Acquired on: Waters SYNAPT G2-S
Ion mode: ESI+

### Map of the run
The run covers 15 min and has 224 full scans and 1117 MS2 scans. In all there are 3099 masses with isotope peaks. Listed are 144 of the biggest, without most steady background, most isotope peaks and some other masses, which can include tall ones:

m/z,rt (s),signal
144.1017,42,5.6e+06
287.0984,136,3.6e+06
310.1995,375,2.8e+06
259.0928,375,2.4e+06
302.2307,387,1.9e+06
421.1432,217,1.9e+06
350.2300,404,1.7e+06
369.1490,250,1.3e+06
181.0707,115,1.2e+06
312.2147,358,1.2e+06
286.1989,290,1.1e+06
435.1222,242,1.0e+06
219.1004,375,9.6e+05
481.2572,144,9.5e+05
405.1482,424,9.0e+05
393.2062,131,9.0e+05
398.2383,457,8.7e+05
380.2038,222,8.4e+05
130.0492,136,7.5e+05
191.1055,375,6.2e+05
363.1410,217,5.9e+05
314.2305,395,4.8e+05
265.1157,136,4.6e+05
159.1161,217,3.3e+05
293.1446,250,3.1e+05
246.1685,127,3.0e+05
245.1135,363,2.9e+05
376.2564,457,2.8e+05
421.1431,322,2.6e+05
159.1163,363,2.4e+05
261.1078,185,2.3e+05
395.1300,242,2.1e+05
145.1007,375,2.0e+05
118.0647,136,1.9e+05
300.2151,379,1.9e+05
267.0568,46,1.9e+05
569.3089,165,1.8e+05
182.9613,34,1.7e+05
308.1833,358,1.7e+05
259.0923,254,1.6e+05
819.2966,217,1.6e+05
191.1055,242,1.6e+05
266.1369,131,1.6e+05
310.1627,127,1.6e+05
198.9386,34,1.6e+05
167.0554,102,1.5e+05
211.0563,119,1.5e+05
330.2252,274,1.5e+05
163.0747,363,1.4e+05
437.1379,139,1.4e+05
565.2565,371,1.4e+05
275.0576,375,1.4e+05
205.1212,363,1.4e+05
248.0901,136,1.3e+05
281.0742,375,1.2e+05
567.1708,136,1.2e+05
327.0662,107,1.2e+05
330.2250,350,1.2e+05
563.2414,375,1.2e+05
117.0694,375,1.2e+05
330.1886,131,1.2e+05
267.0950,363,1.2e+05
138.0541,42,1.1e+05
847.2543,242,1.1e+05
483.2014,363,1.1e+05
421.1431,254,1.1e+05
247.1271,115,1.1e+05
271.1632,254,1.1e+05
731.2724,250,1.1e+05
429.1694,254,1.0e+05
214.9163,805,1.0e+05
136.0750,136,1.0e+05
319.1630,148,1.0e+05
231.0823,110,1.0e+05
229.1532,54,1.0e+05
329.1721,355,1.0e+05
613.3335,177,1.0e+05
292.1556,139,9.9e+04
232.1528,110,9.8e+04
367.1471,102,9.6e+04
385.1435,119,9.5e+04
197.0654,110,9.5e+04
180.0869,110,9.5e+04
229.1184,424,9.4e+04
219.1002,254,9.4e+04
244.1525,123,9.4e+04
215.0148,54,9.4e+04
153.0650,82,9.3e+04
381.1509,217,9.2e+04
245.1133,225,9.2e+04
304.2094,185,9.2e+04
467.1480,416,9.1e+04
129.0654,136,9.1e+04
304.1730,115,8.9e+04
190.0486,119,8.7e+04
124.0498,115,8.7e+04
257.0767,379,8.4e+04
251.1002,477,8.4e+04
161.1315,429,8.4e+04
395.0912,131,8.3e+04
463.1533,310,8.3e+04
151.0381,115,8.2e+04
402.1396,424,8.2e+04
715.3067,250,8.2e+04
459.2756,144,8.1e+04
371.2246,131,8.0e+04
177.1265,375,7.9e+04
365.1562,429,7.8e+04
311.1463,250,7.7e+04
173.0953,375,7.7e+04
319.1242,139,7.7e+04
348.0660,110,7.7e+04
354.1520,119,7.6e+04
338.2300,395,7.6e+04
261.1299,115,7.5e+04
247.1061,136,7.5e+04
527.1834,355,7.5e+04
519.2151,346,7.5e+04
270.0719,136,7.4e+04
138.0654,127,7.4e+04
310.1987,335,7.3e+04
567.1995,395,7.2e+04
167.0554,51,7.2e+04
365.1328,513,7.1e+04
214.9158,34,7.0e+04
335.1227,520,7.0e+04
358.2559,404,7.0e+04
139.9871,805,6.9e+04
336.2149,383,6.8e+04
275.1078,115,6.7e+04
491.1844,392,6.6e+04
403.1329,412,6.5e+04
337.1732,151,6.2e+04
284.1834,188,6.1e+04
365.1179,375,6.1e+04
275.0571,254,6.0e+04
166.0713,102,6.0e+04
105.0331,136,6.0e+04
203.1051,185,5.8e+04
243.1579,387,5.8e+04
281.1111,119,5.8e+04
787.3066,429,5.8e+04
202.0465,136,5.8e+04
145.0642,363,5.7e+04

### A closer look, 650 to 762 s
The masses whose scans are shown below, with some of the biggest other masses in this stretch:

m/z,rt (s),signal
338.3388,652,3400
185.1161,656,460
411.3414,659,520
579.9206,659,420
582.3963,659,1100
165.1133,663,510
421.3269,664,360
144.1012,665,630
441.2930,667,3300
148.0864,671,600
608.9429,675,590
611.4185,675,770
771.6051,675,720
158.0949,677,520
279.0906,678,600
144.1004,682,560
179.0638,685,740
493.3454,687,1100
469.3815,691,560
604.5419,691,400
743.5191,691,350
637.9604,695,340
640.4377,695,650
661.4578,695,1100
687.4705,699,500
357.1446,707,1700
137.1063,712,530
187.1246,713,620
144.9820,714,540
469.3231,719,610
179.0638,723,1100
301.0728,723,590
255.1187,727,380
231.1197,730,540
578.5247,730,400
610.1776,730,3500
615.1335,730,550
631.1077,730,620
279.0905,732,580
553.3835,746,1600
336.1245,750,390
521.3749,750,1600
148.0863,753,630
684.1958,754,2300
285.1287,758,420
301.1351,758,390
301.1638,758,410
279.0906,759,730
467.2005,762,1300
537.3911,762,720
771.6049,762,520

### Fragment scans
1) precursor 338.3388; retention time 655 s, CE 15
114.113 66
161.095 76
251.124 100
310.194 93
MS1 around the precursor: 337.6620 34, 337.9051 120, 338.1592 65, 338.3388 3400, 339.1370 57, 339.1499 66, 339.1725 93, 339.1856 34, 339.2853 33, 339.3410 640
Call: Ion formula probably C22H44NO+. This scan alone may not settle the call. Some main peaks are unassigned, so the spectrum may be mixed.

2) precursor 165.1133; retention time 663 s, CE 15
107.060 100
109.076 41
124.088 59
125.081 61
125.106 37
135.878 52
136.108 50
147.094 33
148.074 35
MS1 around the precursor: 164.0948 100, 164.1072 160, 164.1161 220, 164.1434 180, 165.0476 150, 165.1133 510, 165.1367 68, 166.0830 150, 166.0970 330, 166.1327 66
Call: Ion formula probably C8H13N4+. Confidence 0.74.
Peak assignments: 107.060 = C6H7N2+ | 109.076 = C6H9N2+ | 124.088 = C6H10N3+ | 125.106 = C7H13N2+

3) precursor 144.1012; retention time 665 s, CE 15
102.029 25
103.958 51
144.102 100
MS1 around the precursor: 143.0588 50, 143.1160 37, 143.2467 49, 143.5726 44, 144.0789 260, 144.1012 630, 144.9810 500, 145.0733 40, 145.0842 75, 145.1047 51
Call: Ion formula C7H14NO2+; adduct and structure open. This scan alone may not settle the call.

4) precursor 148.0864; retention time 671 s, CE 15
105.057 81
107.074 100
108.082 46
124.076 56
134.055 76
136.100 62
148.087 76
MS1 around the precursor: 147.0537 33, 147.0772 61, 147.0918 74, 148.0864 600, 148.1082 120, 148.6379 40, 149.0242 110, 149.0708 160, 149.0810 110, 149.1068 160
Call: Ion formula probably C8H10N3+. Confidence 0.51.
Peak assignments: 108.082 = C7H10N+ | 148.087 = C8H10N3+ precursor
Structure candidates for C8H9N3 [M+H]+, most likely first: N-(diazomethyl)-N-methylaniline, CN(C=[N+]=[N-])c1ccccc1: 12% | something else: 88%

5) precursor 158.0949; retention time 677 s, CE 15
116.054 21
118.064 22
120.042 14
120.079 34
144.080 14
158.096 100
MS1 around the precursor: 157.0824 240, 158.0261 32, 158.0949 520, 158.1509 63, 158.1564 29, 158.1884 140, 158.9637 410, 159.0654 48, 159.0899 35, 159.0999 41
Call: Ion formula probably C11H12N+. This scan alone may not settle the call.

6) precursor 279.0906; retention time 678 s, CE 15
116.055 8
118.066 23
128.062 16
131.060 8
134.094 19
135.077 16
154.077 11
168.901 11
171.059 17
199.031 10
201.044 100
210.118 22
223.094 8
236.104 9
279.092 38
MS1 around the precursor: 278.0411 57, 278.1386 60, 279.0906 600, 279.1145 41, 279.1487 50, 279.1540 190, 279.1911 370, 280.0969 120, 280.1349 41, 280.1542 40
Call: Ion formula C18H16OP+; adduct and structure open. This scan alone may not settle the call. Some main peaks are unassigned, so the spectrum may be mixed. The spectrum may be mixed.

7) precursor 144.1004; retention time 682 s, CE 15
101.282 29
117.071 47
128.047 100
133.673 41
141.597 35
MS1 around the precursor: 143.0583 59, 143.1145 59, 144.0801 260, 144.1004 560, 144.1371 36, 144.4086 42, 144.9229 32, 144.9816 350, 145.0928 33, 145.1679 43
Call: Ion formula probably C7H14NO2+. This scan alone may not settle the call. Some main peaks are unassigned, so the spectrum may be mixed.

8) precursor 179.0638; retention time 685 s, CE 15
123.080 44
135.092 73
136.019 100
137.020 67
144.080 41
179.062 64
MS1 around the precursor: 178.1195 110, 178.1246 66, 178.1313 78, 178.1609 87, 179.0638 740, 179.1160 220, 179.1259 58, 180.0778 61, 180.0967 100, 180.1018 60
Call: Ion formula C9H11N2S+; adduct and structure open. This scan alone may not settle the call. Some main peaks are unassigned, so the spectrum may be mixed.

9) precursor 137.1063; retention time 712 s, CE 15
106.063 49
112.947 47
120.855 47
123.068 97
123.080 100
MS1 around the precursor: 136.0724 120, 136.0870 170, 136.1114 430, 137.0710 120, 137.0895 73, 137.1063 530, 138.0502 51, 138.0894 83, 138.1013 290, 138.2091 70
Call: Ion formula probably C8H13N2+. Some main peaks are unassigned, so the spectrum may be mixed. The spectrum may be mixed.

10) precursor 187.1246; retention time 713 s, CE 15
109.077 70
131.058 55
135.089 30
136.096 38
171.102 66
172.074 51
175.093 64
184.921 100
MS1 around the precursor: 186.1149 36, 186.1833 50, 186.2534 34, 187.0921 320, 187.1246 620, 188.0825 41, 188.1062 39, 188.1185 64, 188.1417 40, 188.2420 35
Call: Ion formula probably C12H15N2+. This scan alone may not settle the call. Some main peaks are unassigned, so the spectrum may be mixed.

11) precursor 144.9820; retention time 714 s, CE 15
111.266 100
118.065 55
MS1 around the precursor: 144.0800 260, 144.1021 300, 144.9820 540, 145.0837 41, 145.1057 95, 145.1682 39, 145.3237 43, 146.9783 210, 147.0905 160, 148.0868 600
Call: Ion formula probably C5H2N2NaS+. This scan alone may not settle the call. Some main peaks are unassigned, so the spectrum may be mixed.

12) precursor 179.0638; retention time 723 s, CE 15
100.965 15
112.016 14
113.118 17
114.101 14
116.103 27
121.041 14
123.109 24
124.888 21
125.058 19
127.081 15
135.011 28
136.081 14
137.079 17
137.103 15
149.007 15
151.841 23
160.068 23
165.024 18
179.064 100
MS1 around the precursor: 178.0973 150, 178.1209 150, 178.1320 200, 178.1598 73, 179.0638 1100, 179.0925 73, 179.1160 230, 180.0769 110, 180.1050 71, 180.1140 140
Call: Ion formula C9H11N2S+; adduct and structure open. This scan alone may not settle the call. Some main peaks are unassigned, so the spectrum may be mixed.

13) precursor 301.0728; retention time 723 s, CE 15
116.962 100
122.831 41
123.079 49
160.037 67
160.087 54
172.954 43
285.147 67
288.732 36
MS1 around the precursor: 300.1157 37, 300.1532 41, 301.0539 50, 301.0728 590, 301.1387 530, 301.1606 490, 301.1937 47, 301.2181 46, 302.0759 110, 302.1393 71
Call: Ion formula probably C18H15NaOP+. Another ion of the same compound would help confirm this. Some main peaks are unassigned, so the spectrum may be mixed. The spectrum may be mixed.

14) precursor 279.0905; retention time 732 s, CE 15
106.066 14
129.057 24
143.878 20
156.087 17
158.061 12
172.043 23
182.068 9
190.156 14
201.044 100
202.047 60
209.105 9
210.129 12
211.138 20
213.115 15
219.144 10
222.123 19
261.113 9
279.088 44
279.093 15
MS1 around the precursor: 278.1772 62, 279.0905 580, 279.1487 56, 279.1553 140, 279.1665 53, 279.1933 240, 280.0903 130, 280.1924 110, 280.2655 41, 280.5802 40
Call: Ion formula C18H16OP+; adduct and structure open. This scan alone may not settle the call. Some main peaks are unassigned, so the spectrum may be mixed. The spectrum may be mixed.

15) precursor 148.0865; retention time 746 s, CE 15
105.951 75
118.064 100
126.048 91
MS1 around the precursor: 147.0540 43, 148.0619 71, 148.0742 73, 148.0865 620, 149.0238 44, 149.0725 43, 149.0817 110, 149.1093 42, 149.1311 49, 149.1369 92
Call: Ion formula probably C8H10N3+. This scan alone may not settle the call. Some main peaks are unassigned, so the spectrum may be mixed.

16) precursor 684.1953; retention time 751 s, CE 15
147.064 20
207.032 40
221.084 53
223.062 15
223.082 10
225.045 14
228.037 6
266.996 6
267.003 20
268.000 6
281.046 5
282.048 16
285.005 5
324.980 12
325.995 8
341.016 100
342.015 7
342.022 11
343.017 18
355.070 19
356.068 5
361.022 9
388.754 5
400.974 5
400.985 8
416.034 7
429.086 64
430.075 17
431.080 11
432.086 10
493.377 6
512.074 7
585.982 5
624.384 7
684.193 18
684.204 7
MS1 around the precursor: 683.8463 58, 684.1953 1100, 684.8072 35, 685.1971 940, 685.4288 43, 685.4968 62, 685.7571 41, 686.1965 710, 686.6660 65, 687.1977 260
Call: Reads as siloxane background ion. This scan alone may not settle the call. Confidence 0.93.

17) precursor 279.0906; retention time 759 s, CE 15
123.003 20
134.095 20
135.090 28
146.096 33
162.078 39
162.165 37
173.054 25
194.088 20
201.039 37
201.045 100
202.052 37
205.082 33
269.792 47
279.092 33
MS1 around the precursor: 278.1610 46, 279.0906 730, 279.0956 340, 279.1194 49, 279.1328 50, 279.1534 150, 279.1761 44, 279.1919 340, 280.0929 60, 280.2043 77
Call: Ion formula C18H16OP+; adduct and structure open. This scan alone may not settle the call. Some main peaks are unassigned, so the spectrum may be mixed. The spectrum may be mixed.

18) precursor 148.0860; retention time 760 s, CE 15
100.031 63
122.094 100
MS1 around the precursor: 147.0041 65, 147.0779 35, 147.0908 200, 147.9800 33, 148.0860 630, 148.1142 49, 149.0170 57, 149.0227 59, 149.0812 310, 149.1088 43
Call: Ion formula probably C8H10N3+. This scan alone may not settle the call. Some main peaks are unassigned, so the spectrum may be mixed.

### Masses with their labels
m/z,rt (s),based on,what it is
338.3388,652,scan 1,tentatively C22H44NO+ (the spectrum may be mixed)
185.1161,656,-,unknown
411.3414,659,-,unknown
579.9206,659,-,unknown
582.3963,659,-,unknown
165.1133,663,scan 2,tentatively C8H13N4+
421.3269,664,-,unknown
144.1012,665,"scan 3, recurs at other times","probably C7H14NO2+ (perhaps background, or a peak's tail)"
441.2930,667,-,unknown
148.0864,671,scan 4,tentatively C8H10N3+
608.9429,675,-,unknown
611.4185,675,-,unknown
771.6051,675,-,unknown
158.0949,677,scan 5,tentatively C11H12N+
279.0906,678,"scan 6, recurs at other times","probably C18H16OP+ (the spectrum may be mixed) (perhaps background, or a peak's tail)"
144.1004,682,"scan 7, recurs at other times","tentatively C7H14NO2+ (the spectrum may be mixed) (perhaps background, or a peak's tail)"
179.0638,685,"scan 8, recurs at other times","probably C9H11N2S+ (the spectrum may be mixed) (perhaps background, or a peak's tail)"
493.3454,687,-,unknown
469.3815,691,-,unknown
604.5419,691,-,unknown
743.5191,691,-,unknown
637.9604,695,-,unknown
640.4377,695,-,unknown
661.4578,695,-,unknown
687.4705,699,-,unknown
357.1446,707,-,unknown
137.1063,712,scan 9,tentatively C8H13N2+ (the spectrum may be mixed)
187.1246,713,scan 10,tentatively C12H15N2+ (the spectrum may be mixed)
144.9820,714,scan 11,tentatively C5H2N2NaS+ (the spectrum may be mixed)
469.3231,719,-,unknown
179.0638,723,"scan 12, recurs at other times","probably C9H11N2S+ (the spectrum may be mixed) (perhaps background, or a peak's tail)"
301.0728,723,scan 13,tentatively C18H15NaOP+ (the spectrum may be mixed)
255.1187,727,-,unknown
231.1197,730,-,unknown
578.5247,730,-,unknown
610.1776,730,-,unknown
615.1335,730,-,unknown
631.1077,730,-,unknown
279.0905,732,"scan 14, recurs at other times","probably C18H16OP+ (the spectrum may be mixed) (perhaps background, or a peak's tail)"
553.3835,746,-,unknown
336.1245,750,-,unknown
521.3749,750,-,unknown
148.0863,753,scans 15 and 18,tentatively C8H10N3+ (the spectrum may be mixed)
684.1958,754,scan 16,probably a siloxane background ion
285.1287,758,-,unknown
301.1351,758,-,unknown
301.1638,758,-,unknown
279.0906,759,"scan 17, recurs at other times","probably C18H16OP+ (the spectrum may be mixed) (perhaps background, or a peak's tail)"
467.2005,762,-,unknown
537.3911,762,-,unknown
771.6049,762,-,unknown